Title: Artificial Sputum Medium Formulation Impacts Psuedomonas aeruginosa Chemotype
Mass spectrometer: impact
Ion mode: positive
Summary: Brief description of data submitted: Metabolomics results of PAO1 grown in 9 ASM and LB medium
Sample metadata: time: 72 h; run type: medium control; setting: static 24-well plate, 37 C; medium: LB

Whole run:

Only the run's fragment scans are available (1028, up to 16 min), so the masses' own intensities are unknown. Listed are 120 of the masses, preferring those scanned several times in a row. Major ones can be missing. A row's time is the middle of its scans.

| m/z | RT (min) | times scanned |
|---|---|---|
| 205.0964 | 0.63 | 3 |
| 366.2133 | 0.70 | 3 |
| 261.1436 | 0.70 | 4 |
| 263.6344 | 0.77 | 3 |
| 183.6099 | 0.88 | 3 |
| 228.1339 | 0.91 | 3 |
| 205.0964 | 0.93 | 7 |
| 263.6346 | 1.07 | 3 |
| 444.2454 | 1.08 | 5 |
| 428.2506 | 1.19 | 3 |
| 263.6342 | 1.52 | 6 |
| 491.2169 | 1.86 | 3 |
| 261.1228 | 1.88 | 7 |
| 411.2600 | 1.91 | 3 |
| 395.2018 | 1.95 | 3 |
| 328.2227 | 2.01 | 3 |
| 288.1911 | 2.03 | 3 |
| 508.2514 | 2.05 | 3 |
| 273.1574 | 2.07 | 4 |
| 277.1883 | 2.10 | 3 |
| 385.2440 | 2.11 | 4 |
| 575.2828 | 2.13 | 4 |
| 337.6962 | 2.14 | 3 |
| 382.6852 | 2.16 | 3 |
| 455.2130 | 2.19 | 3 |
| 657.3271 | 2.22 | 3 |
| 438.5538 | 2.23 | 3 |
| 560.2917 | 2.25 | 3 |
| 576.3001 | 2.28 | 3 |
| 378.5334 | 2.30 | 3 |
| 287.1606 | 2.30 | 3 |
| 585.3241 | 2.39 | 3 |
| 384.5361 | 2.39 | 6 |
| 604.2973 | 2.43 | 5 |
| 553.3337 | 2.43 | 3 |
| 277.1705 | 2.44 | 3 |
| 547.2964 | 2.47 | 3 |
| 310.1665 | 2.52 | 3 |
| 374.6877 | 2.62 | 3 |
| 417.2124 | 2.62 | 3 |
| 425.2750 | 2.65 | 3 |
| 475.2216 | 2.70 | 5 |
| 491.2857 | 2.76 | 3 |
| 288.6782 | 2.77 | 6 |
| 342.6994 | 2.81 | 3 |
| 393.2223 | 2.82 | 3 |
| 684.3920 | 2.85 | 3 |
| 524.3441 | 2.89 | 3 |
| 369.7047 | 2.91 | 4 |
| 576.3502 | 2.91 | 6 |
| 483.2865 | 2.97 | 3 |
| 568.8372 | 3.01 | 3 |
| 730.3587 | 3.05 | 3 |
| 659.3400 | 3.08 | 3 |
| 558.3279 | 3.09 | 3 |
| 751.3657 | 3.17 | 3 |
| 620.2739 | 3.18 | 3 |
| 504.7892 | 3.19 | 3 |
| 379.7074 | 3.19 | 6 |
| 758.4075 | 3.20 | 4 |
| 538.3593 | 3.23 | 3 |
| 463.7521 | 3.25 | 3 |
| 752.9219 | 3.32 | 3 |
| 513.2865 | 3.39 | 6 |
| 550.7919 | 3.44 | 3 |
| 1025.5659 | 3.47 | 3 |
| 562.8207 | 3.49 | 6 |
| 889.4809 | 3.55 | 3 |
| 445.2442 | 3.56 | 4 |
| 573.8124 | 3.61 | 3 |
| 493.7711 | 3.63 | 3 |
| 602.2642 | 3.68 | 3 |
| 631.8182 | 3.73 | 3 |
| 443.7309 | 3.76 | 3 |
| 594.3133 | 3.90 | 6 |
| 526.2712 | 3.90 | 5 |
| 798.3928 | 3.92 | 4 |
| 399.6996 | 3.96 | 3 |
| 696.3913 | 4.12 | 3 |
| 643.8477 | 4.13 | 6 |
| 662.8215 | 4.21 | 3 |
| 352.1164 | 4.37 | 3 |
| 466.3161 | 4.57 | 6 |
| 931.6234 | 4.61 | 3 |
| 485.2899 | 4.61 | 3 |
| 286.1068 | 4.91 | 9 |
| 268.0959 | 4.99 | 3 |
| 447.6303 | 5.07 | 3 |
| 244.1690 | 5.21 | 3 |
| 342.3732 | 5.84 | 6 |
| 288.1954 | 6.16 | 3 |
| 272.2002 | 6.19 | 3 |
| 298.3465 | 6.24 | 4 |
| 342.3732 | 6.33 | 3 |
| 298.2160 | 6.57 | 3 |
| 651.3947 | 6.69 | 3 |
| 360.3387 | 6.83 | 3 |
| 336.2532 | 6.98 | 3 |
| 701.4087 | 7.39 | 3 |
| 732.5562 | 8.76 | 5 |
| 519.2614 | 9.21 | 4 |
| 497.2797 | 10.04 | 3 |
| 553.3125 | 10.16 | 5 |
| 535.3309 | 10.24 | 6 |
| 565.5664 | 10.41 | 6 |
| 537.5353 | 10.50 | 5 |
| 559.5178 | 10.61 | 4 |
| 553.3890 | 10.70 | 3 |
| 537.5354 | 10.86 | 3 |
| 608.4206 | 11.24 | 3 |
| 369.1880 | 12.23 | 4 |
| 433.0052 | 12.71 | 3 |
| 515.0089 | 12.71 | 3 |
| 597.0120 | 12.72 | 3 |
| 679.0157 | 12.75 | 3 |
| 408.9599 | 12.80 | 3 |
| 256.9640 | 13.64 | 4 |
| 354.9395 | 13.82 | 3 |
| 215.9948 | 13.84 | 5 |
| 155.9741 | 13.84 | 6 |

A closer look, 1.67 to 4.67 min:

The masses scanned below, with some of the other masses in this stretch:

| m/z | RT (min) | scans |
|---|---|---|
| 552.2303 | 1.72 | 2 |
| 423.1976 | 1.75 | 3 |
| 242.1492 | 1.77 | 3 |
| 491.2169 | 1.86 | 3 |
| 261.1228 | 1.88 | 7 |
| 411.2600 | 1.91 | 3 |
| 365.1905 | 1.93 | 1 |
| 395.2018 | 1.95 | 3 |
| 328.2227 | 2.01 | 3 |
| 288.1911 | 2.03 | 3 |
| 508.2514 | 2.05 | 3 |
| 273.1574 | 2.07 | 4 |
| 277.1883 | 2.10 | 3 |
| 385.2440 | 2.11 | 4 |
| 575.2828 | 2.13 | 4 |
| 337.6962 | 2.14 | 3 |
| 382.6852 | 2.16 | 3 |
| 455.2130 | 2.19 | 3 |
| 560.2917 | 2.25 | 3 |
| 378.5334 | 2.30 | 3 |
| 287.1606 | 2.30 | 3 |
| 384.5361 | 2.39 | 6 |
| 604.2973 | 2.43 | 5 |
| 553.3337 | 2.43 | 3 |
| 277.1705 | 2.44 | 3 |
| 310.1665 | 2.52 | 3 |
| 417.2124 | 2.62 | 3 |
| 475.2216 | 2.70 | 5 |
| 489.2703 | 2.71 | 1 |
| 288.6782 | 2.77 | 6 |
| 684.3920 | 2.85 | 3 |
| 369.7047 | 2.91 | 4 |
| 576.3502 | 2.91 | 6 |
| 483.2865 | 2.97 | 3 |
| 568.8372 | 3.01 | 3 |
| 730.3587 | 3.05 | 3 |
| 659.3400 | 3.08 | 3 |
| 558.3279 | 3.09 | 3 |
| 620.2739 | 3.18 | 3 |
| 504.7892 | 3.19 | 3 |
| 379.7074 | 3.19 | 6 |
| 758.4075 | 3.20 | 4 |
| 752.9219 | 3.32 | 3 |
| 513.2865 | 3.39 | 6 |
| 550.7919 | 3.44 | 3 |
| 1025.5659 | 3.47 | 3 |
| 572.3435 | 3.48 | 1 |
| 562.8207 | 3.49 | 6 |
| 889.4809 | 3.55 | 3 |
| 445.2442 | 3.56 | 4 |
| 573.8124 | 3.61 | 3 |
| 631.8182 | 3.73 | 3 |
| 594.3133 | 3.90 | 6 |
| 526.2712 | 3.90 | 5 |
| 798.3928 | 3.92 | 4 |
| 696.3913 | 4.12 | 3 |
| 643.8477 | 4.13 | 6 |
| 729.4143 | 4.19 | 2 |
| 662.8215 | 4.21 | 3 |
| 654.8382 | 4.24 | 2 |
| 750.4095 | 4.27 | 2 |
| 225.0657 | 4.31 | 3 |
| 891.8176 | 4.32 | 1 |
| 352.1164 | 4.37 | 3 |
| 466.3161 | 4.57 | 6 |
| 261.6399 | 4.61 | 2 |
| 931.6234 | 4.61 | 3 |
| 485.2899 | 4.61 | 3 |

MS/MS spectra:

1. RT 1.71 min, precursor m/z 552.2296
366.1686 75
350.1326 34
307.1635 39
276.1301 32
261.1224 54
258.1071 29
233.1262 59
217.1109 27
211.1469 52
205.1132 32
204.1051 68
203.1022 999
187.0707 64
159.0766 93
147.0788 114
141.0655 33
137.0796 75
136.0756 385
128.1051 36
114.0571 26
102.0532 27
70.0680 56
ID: [M+H]+ of C24H33N5O10; a weak lead is CC(NC(=O)C(N)CC(=O)O)C(=O)NC(Cc1ccc(O)cc1)C(=O)N1CCCC1C(=O)NC(CO)C(=O)O or something close to it.
Peak assignments: m/z 136.0756 C8H10NO+; m/z 147.0788 C8H9N3+•; m/z 159.0766 C6H11N2O3+; m/z 187.0707 C7H11N2O4+; m/z 203.1022 C8H15N2O4+; m/z 261.1224 C14H17N2O3+; m/z 366.1686 C22H24NO4+

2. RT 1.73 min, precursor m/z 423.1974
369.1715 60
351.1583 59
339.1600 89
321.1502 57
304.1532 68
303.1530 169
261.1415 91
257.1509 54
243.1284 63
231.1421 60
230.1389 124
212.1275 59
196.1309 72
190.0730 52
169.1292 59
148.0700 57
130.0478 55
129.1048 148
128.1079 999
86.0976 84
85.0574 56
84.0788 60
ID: Tentative composition C17H31N2O10+. This scan alone may not settle the call.

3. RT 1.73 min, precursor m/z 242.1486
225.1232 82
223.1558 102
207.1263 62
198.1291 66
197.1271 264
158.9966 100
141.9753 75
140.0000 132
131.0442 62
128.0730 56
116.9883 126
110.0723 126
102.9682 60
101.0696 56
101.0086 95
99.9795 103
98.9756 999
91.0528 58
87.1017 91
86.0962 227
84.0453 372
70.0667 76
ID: Mass differences fit CH3NO to 197.1271. Fragments with one fitting formula: 86.0962 C5H12N+. Possible markers: 86.0962 (leucine or isoleucine immonium). No confident formula. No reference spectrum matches.

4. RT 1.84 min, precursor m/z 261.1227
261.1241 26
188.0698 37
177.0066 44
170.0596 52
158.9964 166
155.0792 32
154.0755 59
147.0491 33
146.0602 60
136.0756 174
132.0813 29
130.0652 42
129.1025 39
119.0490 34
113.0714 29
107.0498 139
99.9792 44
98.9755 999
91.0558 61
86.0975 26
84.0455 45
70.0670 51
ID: Composition C14H17N2O3+; not identified further. Much of the strong signal is not assigned to this ion.

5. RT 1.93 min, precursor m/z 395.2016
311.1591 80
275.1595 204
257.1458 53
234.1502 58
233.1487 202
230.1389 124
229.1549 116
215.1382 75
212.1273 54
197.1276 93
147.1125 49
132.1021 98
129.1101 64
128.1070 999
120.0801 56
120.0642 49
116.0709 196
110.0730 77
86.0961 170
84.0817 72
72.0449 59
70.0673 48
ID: Tentative composition C16H31N2O9+.
Peak assignments: m/z 72.0449 C3H6NO+; m/z 86.0961 C5H12N+; m/z 116.0709 C5H10NO2+; m/z 120.0801 C8H10N+; m/z 128.1070 C7H14NO+; m/z 132.1021 C6H14NO2+; m/z 147.1125 C6H15N2O2+; m/z 197.1276 C10H17N2O2+; m/z 212.1273 C11H18NO3+; m/z 215.1382 C10H19N2O3+; m/z 229.1549 C11H21N2O3+; m/z 230.1389 C11H20NO4+; m/z 233.1487 C10H21N2O4+; m/z 275.1595 C12H23N2O5+; m/z 311.1591 C15H23N2O5+

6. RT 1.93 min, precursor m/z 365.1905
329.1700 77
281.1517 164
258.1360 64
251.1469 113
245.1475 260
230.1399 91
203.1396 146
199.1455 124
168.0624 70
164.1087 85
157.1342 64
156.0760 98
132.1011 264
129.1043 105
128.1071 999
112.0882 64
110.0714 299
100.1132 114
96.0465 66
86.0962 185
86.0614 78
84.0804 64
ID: Mass differences fit C6H10O5 to 203.1396. Fragments with one fitting formula: 156.0760 C6H10N3O2+, 128.1071 C7H14NO+, 110.0714 C5H8N3+, 86.0962 C5H12N+, 84.0804 C5H10N+. Possible markers: 110.0714 (histidine immonium), 86.0962 (leucine or isoleucine immonium). No confident formula. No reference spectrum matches.

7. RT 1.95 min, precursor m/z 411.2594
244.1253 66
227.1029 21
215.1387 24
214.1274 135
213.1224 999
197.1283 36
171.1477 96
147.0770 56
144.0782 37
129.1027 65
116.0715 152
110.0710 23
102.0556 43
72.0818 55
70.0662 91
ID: Likely CC(C)C(N)C(=O)NC(C(=O)N1CCCC1C(=O)N1CCCC1C(=O)O)C(C)C or a close isomer (C20H34N4O5, [M+H]+).
Peak assignments: m/z 102.0556 C4H8NO2+; m/z 129.1027 C6H13N2O+; m/z 147.0770 C5H11N2O3+; m/z 213.1224 C10H17N2O3+

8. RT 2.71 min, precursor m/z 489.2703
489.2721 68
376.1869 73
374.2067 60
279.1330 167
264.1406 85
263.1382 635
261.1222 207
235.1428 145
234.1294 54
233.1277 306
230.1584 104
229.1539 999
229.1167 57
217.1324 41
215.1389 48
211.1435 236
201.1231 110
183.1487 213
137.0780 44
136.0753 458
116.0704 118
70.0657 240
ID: [M+H]+ of C25H36N4O6; a weak lead is CC(C)CC(N)C(=O)N1CCCC1C(=O)NC(Cc1ccc(O)cc1)C(=O)N1CCCC1C(=O)O or something close to it.
Peak assignments: m/z 70.0657 C4H8N+; m/z 116.0704 C5H10NO2+; m/z 136.0753 C8H10NO+; m/z 183.1487 C10H19N2O+; m/z 201.1231 C9H17N2O3+; m/z 211.1435 C11H19N2O2+; m/z 215.1389 C10H19N2O3+; m/z 217.1324 C13H17N2O+; m/z 229.1539 C11H21N2O3+; m/z 233.1277 C13H17N2O2+; m/z 261.1222 C14H17N2O3+; m/z 263.1382 C14H19N2O3+; m/z 279.1330 C14H19N2O4+; m/z 374.2067 C20H28N3O4+; m/z 376.1869 C19H26N3O5+; m/z 489.2721 precursor
Structure candidates for C25H36N4O6 [M+H]+, most likely first: CC(C)CC(N)C(=O)N1CCCC1C(=O)NC(Cc1ccc(O)cc1)C(=O)N1CCCC1C(=O)O 11%; other 89%

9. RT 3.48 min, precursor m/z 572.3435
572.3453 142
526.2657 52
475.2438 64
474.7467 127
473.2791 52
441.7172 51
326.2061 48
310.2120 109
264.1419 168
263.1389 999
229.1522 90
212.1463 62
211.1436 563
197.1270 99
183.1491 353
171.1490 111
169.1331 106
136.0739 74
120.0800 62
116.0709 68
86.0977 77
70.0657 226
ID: Fragments with one fitting formula: 171.1490 C9H19N2O+, 120.0800 C8H10N+, 116.0709 C5H10NO2+, 70.0657 C4H8N+. Possible markers: 70.0657 (proline immonium). No confident formula. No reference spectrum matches.

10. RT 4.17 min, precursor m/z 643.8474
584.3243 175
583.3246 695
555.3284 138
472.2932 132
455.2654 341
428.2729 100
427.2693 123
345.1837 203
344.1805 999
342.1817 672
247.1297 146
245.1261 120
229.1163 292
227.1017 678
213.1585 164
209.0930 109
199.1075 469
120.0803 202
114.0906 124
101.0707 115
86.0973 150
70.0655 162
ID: Fragments with one fitting formula: 120.0803 C8H10N+, 101.0707 C4H9N2O+, 70.0655 C4H8N+. Possible markers: 120.0803 (phenylalanine immonium), 70.0655 (proline immonium). No confident formula. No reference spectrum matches.

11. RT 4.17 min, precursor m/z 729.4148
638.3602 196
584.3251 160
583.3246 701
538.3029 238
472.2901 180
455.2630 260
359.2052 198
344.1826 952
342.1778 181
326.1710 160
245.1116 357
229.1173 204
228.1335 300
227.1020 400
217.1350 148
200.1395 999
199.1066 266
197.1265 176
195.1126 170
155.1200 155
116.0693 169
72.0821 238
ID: No confident formula. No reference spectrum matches.

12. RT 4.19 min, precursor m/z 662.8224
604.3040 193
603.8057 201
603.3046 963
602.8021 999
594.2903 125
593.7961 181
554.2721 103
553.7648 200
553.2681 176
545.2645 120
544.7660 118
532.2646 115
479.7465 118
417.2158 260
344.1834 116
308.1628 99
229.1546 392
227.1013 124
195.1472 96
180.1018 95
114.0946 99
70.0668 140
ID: Mass differences fit C2H4O2 to 602.8021. No confident formula. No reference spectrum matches.

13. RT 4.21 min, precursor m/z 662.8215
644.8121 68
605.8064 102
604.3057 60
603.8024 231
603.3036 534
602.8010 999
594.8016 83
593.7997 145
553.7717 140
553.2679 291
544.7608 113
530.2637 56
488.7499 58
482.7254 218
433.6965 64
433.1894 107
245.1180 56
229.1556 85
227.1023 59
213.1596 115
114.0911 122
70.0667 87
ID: Mass differences fit C2H4O2 to 602.8010. Fragments with one fitting formula: 114.0911 C6H12NO+. No confident formula. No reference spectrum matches.

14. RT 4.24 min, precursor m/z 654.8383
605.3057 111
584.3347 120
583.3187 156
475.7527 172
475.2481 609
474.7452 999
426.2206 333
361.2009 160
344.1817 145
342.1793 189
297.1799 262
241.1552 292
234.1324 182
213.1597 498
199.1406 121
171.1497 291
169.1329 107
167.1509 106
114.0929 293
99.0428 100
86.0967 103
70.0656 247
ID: Fragments with one fitting formula: 171.1497 C9H19N2O+, 86.0967 C5H12N+, 70.0656 C4H8N+. Possible markers: 70.0656 (proline immonium). No confident formula. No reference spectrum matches.

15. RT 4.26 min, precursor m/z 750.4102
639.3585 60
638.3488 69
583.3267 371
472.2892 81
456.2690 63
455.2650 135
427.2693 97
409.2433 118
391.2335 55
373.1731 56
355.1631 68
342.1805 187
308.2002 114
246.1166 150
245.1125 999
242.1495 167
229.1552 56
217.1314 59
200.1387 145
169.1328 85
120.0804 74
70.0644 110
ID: Fragments with one fitting formula: 120.0804 C8H10N+, 70.0644 C4H8N+. No confident formula. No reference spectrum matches.

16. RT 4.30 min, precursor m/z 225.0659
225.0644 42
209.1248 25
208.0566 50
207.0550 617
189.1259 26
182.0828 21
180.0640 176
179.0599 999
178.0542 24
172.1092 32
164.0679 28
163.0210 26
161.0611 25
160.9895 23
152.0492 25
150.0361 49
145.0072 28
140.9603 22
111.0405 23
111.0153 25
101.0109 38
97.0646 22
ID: [M+H]+ of C13H8N2O2, probably phenazine-1-carboxylic acid, O=C(O)c1cccc2nc3ccccc3nc12. This scan alone may not settle the call.
Peak assignments: m/z 179.0599 C12H7N2+ (CH2O2 lost); m/z 207.0550 C13H7N2O+ (H2O lost); m/z 225.0644 precursor
Structure candidates for C13H8N2O2 [M+H]+, most likely first: phenazine-1-carboxylic acid, O=C(O)c1cccc2nc3ccccc3nc12 86%; other 14%

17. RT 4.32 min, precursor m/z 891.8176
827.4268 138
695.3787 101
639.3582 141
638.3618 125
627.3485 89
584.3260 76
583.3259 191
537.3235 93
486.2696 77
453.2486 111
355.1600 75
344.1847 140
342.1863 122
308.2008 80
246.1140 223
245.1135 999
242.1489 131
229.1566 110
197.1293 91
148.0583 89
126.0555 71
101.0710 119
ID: Fragments with one fitting formula: 126.0555 C6H8NO2+, 101.0710 C4H9N2O+. No confident formula. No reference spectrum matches.

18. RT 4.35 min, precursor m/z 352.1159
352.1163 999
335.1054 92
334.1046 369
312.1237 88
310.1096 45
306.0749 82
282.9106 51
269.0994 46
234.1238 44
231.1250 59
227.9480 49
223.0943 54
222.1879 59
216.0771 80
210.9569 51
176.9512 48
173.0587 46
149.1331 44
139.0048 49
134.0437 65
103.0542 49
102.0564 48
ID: Tentative composition C18H19NNaO5+. This scan alone may not settle the call.
Peak assignments: m/z 103.0542 C8H7+; m/z 134.0437 C4H8NO4+; m/z 173.0587 C11H9O2+; m/z 216.0771 C13H12O3+•; m/z 231.1250 C14H17NO2+•; m/z 234.1238 C14H18O3+•; m/z 312.1237 C18H18NO4+ (HNaO lost); m/z 334.1046 C18H17NNaO4+ (H2O lost); m/z 352.1163 precursor

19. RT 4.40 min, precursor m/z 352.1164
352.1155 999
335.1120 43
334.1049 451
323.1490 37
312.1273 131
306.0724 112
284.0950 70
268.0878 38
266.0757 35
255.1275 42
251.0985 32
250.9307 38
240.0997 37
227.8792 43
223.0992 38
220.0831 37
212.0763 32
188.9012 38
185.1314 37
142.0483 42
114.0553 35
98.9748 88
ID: Fragments with one fitting formula: 114.0553 C5H8NO2+. Ranked ion formulas (unconfirmed): C12H22N3O7S+ 0.11. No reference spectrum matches.

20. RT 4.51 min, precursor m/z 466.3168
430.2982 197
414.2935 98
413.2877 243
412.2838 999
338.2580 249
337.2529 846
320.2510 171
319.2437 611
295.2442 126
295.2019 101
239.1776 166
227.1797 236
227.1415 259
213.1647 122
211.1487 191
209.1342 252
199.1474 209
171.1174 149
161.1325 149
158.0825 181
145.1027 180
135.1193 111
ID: glycocholic acid, CC(CCC(=O)NCC(=O)O)C1CCC2C3C(O)CC4CC(O)CCC4(C)C3CC(O)C12C or a close isomer (C26H43NO6, [M+H]+). This scan alone may not settle the call.
Peak assignments: m/z 161.1325 C12H17+; m/z 171.1174 C13H15+; m/z 199.1474 C15H19+; m/z 211.1487 C16H19+; m/z 227.1797 C17H23+; m/z 320.2510 C24H32+•; m/z 337.2529 C24H33O+; m/z 412.2838 C26H38NO3+ (3 H2O lost)
Structure candidates for C26H43NO6 [M+H]+, most likely first: glycocholic acid, CC(CCC(=O)NCC(=O)O)C1CCC2C3C(O)CC4CC(O)CCC4(C)C3CC(O)C12C 43%; CC(CCC(=O)NCC(=O)O)C1CCC2C3(O)CCC4CC(O)CCC4(C)C3CC(O)C12C 7%; CC(CCC(=O)NCC(=O)O)C1CCC2C3CC(O)C4CC(O)CCC4(C)C3CC(O)C12C 3%; glycohyocholic acid, CC(CCC(=O)NCC(=O)O)C1CCC2C3C(O)C(O)C4CC(O)CCC4(C)C3CCC12C 3%; other 44%

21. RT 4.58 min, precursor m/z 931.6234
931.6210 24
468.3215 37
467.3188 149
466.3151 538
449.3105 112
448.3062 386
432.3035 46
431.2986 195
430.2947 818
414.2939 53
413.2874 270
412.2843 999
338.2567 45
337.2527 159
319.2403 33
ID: Elutes with scan 20, and together they fit one molecule, C26H43NO6, as [M+H]+ there and [2M+H]+ here. That would make the ion C52H87N2O12+.
Peak assignments: m/z 337.2527 C24H33O+; m/z 412.2843 C26H38NO3+; m/z 430.2947 C26H40NO4+; m/z 448.3062 C26H42NO5+; m/z 466.3151 C26H44NO6+; m/z 931.6210 precursor

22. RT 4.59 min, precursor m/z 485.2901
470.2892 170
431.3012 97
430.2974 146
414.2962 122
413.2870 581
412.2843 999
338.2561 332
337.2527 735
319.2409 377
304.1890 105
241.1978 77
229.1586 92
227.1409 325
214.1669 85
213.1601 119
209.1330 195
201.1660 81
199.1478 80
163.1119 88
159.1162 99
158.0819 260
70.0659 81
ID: Fragments with one fitting formula: 163.1119 C11H15O+, 159.1162 C12H15+. No confident formula. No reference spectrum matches.

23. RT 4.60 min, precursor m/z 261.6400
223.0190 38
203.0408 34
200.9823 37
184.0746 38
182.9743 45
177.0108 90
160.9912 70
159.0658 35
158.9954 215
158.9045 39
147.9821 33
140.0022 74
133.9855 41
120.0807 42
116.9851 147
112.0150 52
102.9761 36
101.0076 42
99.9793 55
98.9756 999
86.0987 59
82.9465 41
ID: Likely inorganic or metal-containing ion.

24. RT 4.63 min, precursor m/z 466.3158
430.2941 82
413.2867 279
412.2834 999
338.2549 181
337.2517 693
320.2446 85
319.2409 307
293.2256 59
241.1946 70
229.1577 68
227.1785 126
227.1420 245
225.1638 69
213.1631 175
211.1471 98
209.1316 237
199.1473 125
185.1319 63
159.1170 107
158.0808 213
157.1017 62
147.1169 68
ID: C26H43NO6, seen as [M+H]+. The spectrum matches glycocholic acid, CC(CCC(=O)NCC(=O)O)C1CCC2C3C(O)CC4CC(O)CCC4(C)C3CC(O)C12C (MSI level 2).
Peak assignments: m/z 147.1169 C11H15+; m/z 157.1017 C12H13+; m/z 158.0808 C7H12NO3+ from *C(C)CCC(=O)NCC(=O)O; m/z 159.1170 C12H15+; m/z 185.1319 C14H17+; m/z 199.1473 C15H19+; m/z 209.1316 C16H17+; m/z 211.1471 C16H19+; m/z 213.1631 C16H21+; m/z 225.1638 C17H21+; m/z 227.1420 C16H19O+; m/z 227.1785 C17H23+; m/z 241.1946 C18H25+; m/z 319.2409 C24H31+; m/z 337.2517 C24H33O+; m/z 412.2834 C26H38NO3+ (3 H2O lost); m/z 430.2941 C26H40NO4+ (2 H2O lost)

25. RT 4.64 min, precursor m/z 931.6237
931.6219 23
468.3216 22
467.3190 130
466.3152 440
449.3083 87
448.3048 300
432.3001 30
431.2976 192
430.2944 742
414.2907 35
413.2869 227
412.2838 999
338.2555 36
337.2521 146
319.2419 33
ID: Appears at about the same time as scan 20, and together they fit one molecule, C26H43NO6, as [M+H]+ there and [2M+H]+ here. That would make the ion C52H87N2O12+.
Peak assignments: m/z 337.2521 C24H33O+; m/z 412.2838 C26H38NO3+; m/z 430.2944 C26H40NO4+; m/z 448.3048 C26H42NO5+; m/z 466.3152 C26H44NO6+; m/z 931.6219 precursor

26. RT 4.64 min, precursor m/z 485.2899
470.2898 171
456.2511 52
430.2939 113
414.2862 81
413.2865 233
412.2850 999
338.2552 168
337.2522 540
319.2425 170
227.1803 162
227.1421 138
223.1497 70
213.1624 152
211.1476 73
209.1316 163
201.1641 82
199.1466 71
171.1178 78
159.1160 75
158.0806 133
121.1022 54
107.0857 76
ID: Fragments with one fitting formula: 159.1160 C12H15+, 107.0857 C8H11+. No confident formula. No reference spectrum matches.

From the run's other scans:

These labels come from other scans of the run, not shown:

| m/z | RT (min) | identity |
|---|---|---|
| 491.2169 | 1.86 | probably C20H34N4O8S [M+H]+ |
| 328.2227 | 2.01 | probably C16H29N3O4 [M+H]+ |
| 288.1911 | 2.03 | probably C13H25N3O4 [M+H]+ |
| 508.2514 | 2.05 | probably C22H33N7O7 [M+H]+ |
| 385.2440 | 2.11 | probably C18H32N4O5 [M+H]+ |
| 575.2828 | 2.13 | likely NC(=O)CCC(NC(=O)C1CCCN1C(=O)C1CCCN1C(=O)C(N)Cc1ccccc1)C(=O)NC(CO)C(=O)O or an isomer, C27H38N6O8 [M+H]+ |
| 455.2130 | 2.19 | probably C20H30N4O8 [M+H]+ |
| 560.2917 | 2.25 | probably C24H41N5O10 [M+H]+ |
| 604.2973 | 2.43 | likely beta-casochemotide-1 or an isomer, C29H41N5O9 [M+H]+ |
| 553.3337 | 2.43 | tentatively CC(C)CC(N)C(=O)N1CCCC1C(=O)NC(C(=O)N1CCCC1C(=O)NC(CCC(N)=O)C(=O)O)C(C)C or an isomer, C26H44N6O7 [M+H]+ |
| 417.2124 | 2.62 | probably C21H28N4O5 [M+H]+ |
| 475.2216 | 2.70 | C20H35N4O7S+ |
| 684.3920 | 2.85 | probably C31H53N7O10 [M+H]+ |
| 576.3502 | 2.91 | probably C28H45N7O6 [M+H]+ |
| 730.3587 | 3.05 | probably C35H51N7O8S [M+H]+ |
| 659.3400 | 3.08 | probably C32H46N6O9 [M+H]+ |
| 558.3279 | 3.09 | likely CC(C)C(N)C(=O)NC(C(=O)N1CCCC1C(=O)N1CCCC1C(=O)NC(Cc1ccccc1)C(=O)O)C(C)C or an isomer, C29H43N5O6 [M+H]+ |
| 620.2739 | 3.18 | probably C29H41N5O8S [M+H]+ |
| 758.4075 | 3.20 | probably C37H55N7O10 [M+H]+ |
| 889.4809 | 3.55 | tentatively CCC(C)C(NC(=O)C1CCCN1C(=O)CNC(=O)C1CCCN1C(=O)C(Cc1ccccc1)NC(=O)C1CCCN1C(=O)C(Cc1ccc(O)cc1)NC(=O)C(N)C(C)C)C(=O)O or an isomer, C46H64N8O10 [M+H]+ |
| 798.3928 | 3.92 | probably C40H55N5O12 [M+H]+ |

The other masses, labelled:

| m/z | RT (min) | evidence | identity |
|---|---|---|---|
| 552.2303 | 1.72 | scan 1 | tentatively CC(NC(=O)C(N)CC(=O)O)C(=O)NC(Cc1ccc(O)cc1)C(=O)N1CCCC1C(=O)NC(CO)C(=O)O or an isomer, C24H33N5O10 [M+H]+ |
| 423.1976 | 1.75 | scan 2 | tentatively C17H31N2O10+ |
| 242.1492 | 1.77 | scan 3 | unlabelled |
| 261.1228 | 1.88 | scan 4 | probably C14H17N2O3+ (the spectrum may be mixed) |
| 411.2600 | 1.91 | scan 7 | likely CC(C)C(N)C(=O)NC(C(=O)N1CCCC1C(=O)N1CCCC1C(=O)O)C(C)C or an isomer, C20H34N4O5 [M+H]+ |
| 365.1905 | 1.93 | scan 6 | unlabelled |
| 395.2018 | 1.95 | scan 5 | tentatively C16H31N2O9+ |
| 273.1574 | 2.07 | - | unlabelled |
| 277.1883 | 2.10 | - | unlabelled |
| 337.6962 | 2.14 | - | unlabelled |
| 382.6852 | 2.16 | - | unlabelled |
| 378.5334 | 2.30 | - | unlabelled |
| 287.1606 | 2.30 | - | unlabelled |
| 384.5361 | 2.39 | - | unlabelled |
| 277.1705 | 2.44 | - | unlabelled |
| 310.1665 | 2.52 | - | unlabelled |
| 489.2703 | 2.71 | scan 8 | tentatively CC(C)CC(N)C(=O)N1CCCC1C(=O)NC(Cc1ccc(O)cc1)C(=O)N1CCCC1C(=O)O or an isomer, C25H36N4O6 [M+H]+ |
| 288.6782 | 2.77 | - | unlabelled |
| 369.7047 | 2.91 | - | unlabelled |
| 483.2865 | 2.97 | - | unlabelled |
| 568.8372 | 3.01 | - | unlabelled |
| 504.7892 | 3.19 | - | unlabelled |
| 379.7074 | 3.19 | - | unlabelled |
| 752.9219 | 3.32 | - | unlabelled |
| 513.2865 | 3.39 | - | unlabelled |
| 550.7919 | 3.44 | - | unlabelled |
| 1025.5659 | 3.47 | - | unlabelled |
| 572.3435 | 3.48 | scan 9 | unlabelled |
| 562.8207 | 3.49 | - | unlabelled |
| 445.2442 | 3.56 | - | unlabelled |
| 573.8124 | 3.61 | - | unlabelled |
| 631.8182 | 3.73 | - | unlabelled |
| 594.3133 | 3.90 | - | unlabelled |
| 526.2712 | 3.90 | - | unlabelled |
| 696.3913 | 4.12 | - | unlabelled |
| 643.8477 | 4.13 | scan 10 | unlabelled |
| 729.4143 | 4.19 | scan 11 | unlabelled |
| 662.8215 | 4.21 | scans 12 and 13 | unlabelled |
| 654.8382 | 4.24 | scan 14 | unlabelled |
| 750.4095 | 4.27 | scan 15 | unlabelled |
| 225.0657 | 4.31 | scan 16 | likely phenazine-1-carboxylic acid, C13H8N2O2 [M+H]+ |
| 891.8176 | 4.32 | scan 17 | unlabelled |
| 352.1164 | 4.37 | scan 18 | tentatively C18H19NNaO5+ |
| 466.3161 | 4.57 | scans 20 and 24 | likely glycocholic acid or an isomer, C26H43NO6 [M+H]+ |
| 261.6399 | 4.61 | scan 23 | probably an inorganic or metal-containing ion |
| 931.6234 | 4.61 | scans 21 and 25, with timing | probably [2M+H]+ of the molecule that gives 466.3161 (likely glycocholic acid or an isomer) |
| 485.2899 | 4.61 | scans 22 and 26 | unlabelled |

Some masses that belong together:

- At 4.57 min, 2 masses probably come from one molecule, likely glycocholic acid or an isomer (C26H43NO6): 466.3161 [M+H]+ and 931.6234 [2M+H]+.